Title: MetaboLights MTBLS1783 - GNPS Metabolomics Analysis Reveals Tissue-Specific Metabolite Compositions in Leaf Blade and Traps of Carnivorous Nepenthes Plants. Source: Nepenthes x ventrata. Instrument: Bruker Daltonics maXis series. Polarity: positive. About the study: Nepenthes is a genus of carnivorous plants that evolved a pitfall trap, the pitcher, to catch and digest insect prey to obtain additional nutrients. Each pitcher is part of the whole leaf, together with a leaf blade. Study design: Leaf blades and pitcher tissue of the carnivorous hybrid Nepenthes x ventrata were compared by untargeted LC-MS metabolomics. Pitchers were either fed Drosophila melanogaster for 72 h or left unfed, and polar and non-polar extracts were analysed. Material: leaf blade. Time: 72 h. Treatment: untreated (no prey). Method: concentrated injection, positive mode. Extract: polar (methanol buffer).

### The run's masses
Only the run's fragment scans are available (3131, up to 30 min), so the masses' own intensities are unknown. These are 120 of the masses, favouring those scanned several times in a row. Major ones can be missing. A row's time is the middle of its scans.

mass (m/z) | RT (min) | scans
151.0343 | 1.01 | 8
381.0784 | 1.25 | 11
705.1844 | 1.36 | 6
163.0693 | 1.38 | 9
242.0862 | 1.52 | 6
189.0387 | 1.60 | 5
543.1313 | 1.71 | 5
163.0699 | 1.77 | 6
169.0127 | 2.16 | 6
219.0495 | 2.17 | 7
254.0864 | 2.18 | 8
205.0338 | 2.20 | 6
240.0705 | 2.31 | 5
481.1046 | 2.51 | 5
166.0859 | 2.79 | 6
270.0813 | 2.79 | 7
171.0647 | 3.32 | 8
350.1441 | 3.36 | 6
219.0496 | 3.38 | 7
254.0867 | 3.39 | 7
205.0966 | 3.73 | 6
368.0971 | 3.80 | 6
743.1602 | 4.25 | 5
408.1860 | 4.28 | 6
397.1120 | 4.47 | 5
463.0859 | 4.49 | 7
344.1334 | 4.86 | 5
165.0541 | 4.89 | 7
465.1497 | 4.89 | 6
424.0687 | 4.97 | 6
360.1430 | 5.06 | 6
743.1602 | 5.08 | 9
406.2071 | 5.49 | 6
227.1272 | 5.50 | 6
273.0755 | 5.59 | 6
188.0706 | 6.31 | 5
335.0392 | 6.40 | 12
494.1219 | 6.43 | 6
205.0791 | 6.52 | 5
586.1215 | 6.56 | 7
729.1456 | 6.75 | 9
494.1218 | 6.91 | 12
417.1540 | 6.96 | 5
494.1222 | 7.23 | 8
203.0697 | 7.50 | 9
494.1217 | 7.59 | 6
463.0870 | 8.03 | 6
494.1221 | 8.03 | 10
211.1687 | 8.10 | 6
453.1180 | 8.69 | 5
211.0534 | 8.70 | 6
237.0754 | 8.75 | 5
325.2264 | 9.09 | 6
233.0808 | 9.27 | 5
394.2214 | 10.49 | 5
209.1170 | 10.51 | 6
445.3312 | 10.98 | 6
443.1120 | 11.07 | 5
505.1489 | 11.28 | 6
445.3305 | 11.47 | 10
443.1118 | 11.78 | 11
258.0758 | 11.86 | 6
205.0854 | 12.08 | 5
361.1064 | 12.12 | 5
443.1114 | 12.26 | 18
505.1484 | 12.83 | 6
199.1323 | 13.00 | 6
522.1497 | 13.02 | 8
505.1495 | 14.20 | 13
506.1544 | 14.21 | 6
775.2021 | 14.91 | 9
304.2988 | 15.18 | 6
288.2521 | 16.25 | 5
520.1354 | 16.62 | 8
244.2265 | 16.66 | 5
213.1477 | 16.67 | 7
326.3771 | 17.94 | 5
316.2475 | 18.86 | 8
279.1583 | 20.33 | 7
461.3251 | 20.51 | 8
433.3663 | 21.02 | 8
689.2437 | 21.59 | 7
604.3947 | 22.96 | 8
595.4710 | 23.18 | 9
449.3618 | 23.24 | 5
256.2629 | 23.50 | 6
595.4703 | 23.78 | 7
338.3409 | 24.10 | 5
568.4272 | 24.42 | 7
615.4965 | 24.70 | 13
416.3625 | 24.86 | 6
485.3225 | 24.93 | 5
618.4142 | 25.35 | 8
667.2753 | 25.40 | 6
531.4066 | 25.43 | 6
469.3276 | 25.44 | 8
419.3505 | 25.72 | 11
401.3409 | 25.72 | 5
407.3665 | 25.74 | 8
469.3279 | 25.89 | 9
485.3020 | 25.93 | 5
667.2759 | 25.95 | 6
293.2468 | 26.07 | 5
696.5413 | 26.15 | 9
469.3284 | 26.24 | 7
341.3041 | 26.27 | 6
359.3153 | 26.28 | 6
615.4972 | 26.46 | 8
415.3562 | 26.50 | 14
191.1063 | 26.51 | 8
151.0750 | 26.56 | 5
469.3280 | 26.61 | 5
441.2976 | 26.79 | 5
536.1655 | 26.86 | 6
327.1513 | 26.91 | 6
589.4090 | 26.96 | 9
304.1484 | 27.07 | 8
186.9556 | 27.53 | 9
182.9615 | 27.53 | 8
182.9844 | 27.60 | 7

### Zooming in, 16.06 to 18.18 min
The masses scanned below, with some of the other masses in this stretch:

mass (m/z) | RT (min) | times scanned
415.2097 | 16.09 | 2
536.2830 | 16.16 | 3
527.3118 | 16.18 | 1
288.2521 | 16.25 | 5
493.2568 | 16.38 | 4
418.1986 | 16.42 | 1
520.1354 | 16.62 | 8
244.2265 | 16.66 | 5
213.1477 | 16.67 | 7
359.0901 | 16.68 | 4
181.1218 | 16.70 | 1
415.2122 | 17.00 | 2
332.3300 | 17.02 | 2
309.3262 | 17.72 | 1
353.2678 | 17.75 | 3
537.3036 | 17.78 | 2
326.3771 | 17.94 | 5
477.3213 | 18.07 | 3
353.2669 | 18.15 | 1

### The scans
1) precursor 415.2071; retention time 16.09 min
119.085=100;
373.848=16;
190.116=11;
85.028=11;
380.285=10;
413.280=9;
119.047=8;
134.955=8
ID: Best ion formula, uncertain: C22H32NaO6+. (p = 0.73).
Annotated peaks: 119.085: C9H11+ | 119.047: C6H8NaO+ | 85.028: C4H5O2+

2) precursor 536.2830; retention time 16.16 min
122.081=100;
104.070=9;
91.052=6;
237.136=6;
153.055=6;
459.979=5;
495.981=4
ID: Small ions: 122.081 C4H12NO3+, 104.070 C4H10NO2+.

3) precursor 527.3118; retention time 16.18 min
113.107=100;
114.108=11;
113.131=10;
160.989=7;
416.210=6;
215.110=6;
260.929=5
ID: Small ions: 113.131 C8H17+, 113.107 C6H13N2+.

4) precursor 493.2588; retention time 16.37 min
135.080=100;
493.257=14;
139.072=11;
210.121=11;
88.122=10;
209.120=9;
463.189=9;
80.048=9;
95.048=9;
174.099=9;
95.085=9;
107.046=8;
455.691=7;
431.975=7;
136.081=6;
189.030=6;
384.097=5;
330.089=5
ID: Ion C30H37O6+, likely [M+H]+ of C30H36O6; structure open. (p = 0.82). Class: Benzene and substituted derivatives. A better scan would help confirm this.
Annotated peaks: 493.257: C30H37O6+ precursor | 135.080: C9H11O+ | 95.085: C7H11+ | 95.048: C6H7O+
Chance of each structure for C30H36O6 [M+H]+: C=C(C)c1ccc(OCC(O)COc2ccc(C(C)(C)c3ccc(OCC(O)CO)cc3)cc2)cc1 (in silico): 0.15 | something else: 0.85

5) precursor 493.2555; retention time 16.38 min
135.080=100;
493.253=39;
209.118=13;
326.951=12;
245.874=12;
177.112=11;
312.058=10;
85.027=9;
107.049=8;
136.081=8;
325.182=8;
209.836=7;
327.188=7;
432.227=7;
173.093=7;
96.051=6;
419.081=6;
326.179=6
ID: Small ions: 107.049 C7H7O+, 85.027 C4H5O2+.

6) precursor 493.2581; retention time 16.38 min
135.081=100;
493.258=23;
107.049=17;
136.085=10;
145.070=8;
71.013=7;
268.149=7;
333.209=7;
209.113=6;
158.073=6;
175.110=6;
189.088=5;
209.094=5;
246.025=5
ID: Ion formula C30H37O6+; adduct and structure open. A better scan would help confirm this.

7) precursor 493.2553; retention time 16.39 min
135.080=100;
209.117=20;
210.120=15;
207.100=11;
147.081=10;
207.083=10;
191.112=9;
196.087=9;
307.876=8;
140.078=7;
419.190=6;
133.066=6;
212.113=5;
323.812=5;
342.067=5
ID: Ion C30H37O6+, likely [M+H]+ of C30H36O6; structure open. (p = 0.81). Class: Benzene and substituted derivatives. A better scan would help confirm this.
Annotated peaks: 209.117: C12H17O3+ | 207.100: C12H15O3+ | 147.081: C10H11O+ | 135.080: C9H11O+
Chance of each structure for C30H36O6 [M+H]+: C=C(C)c1ccc(OCC(O)COc2ccc(C(C)(C)c3ccc(OCC(O)CO)cc3)cc2)cc1 (in silico): 0.15 | something else: 0.85

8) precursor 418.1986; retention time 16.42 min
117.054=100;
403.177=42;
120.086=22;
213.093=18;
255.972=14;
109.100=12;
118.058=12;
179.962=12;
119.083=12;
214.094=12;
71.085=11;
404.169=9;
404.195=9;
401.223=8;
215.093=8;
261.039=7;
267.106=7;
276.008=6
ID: Small ions: 117.054 C5H9O3+, 71.085 C5H11+.

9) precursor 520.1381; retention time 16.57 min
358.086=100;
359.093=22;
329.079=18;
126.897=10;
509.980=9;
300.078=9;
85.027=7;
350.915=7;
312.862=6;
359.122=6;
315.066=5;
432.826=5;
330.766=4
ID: Losses from the precursor: C6H10O5 to 358.086. Small ions: 85.027 C4H5O2+. Formula candidates: C31H22NO7+, score 0.43.

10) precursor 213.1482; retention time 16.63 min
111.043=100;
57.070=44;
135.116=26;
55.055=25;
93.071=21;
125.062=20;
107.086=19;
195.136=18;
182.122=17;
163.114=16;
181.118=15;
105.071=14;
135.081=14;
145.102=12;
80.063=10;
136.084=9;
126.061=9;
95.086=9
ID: Ion formula C12H21O3+; adduct and structure open. A better scan would help confirm this. (p = 0.97).
Annotated peaks: 135.116: C10H15+ | 135.081: C9H11O+ | 111.043: C6H7O2+ | 107.086: C8H11+ | 57.070: C4H9+ | 55.055: C4H7+
Chance of each structure for C12H20O3 [M+H]+: Dihydrojasmonic Acid, CCCCCC1C(=O)CCC1CC(=O)O: 0.23 | 3-hexan-2-yl-4-(methoxymethyl)-2H-furan-5-one, CCCCC(C)C1=C(COC)C(=O)OC1: 0.03 | something else: 0.74

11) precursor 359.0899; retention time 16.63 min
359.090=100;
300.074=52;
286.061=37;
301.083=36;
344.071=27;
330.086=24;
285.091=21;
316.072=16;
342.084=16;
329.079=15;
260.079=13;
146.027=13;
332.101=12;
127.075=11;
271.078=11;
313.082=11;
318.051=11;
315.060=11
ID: Best ion formula, uncertain: C22H15O5+. A better scan would help confirm this.

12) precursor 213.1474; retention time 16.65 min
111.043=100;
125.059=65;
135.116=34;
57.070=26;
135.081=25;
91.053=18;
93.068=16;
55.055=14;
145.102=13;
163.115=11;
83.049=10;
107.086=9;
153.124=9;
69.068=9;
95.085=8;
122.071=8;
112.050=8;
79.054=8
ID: Ion C12H21O3+, likely [M+H]+ of C12H20O3; structure open. (p = 0.91).
Annotated peaks: 145.102: C11H13+ | 135.116: C10H15+ | 135.081: C9H11O+ | 125.059: C7H9O2+ | 111.043: C6H7O2+ | 107.086: C8H11+ | 95.085: C7H11+ | 91.053: C7H7+ | 83.049: C5H7O+ | 79.054: C6H7+ | 57.070: C4H9+ | 55.055: C4H7+

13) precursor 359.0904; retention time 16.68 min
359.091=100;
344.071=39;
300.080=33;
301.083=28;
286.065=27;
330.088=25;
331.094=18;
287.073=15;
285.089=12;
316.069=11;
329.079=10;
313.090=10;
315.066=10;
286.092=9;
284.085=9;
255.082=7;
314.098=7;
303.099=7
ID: Best ion formula, uncertain: C22H15O5+. A better scan would help confirm this.

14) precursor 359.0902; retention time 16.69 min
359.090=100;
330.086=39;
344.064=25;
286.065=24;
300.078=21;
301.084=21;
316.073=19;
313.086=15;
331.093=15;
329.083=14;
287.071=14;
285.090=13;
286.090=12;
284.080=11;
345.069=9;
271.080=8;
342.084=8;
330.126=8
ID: Best ion formula, uncertain: C22H15O5+. A better scan would help confirm this.

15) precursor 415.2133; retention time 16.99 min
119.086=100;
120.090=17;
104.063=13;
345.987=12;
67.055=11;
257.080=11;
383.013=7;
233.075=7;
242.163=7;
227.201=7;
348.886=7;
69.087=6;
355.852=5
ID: Small ions: 119.086 C9H11+, 67.055 C5H7+.

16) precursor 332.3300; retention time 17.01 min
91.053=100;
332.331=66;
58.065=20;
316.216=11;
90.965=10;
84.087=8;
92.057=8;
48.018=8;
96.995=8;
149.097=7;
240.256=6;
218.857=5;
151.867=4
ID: Ion formula C23H42N+; adduct and structure open. (p = 0.96). Class: Benzene and substituted derivatives.
Annotated peaks: 332.331: C23H42N+ precursor | 91.053: C7H7+ | 58.065: C3H8N+

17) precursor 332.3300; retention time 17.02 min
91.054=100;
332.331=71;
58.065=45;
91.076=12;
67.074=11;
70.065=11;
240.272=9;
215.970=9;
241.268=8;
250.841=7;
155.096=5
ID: Tentatively Benzyl-dimethyl-tetradecylammonium, CCCCCCCCCCCCCC[N+](C)(C)Cc1ccccc1 or a related isomer (C23H42N, [M]+). (p = 0.52). Class: Benzene and substituted derivatives. A better scan would help confirm this.
Annotated peaks: 332.331: C23H42N+ precursor | 91.054: C7H7+ | 70.065: C4H8N+ | 58.065: C3H8N+
Chance of each structure for C23H42N [M]+: Benzyl-dimethyl-tetradecylammonium, CCCCCCCCCCCCCC[N+](C)(C)Cc1ccccc1: 0.27 | something else: 0.73

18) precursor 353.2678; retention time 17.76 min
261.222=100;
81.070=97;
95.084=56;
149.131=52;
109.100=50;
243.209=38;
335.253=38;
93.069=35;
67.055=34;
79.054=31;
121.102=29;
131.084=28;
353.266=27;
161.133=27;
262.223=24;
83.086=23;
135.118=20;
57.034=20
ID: Ion formula C21H37O4+; adduct and structure open. (p = 1.00). Class: Fatty Acyls.
Annotated peaks: 353.266: C21H37O4+ precursor | 243.209: C18H27+ | 161.133: C12H17+ | 149.131: C11H17+ | 131.084: C10H11+ | 121.102: C9H13+ | 109.100: C8H13+ | 95.084: C7H11+ | 93.069: C7H9+ | 81.070: C6H9+ | 79.054: C6H7+ | 67.055: C5H7+ | 57.034: C3H5O+

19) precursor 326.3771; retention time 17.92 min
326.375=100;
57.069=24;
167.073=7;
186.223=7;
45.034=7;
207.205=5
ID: Ion formula C22H48N+; adduct and structure open.

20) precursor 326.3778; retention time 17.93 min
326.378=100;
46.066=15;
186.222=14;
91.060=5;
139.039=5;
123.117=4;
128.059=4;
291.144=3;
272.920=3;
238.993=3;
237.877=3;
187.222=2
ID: Tentatively Didecyl-dimethylammonium, CCCCCCCCCC[N+](C)(C)CCCCCCCCCC or a related isomer (C22H48N, [M]+).

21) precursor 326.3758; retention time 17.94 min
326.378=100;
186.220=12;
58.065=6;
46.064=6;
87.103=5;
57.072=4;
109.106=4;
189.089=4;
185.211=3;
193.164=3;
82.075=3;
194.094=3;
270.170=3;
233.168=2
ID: Best ion formula, uncertain: C22H48N+.

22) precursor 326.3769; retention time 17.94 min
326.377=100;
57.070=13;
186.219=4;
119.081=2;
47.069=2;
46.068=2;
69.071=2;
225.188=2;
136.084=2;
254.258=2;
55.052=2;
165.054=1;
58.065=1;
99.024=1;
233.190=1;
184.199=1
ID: Ion formula C22H48N+; adduct and structure open.

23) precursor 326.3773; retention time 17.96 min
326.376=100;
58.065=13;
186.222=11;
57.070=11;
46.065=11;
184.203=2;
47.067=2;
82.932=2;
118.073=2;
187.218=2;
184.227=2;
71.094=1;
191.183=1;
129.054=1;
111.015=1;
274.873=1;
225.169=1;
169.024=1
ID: Ion formula C22H48N+; adduct and structure open. (p = 0.99). Class: Organonitrogen compounds.
Annotated peaks: 326.376: C22H48N+ precursor | 186.222: C12H28N+ | 58.065: C3H8N+ | 57.070: C4H9+ | 46.065: C2H8N+

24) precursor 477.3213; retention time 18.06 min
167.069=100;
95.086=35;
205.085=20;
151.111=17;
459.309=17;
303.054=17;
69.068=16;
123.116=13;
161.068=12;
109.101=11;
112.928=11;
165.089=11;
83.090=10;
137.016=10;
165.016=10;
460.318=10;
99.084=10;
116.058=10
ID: Best ion formula, uncertain: C28H45O6+. (p = 0.82).
Annotated peaks: 460.318: C28H44O5+• | 459.309: C28H43O5+ | 205.085: C12H13O3+ | 167.069: C9H11O3+ | 151.111: C10H15O+ | 123.116: C9H15+ | 109.101: C8H13+ | 95.086: C7H11+

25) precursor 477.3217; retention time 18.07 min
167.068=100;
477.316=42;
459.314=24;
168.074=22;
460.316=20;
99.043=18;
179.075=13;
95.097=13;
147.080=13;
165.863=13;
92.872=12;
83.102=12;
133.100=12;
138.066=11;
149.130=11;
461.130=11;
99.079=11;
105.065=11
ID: Best ion formula, uncertain: C28H45O6+. A better scan would help confirm this. Much of the strong signal is not assigned to this ion.

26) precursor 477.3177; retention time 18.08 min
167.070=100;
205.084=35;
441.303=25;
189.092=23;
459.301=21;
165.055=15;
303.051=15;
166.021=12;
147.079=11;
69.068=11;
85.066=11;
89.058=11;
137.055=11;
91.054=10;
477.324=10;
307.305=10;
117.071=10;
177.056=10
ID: Best ion formula, uncertain: C28H45O6+. A better scan would help confirm this.

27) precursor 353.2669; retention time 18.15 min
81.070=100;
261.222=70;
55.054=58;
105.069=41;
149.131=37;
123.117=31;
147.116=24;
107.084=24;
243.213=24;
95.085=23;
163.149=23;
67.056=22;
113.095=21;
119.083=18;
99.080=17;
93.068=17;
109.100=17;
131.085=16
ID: Ion C21H37O4+, likely [M+H]+ of C21H36O4; structure open. (p = 0.79).
Annotated peaks: 261.222: C18H29O+ | 149.131: C11H17+ | 147.116: C11H15+ | 131.085: C10H11+ | 123.117: C9H15+ | 113.095: C7H13O+ | 109.100: C8H13+ | 107.084: C8H11+ | 105.069: C8H9+ | 99.080: C6H11O+ | 95.085: C7H11+ | 81.070: C6H9+ | 55.054: C4H7+

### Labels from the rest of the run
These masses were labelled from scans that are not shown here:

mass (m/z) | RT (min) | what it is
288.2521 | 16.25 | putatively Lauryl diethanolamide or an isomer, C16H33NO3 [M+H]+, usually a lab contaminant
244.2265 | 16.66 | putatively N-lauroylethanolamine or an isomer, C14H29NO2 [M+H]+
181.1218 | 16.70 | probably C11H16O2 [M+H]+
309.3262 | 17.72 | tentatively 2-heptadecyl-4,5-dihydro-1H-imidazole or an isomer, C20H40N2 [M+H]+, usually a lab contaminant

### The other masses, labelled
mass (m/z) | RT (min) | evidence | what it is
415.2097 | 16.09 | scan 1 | tentatively C22H32NaO6+
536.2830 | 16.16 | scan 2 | unknown
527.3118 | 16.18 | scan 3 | unknown
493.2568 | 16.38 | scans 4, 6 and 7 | probably C30H36O6 [M+H]+
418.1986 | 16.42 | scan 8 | unknown
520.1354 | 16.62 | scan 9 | unknown
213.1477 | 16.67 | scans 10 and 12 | probably C12H20O3 [M+H]+
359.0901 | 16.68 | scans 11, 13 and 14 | tentatively C22H15O5+
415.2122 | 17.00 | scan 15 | unknown
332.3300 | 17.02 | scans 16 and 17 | tentatively Benzyl-dimethyl-tetradecylammonium or an isomer, C23H42N [M]+, usually a lab contaminant
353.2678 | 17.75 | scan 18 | C21H37O4+
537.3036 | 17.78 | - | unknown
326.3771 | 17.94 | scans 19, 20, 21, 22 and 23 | tentatively Didecyl-dimethylammonium or an isomer, C22H48N [M]+, usually a lab contaminant
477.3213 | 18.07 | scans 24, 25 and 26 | tentatively C28H45O6+
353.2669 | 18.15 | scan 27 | probably C21H36O4 [M+H]+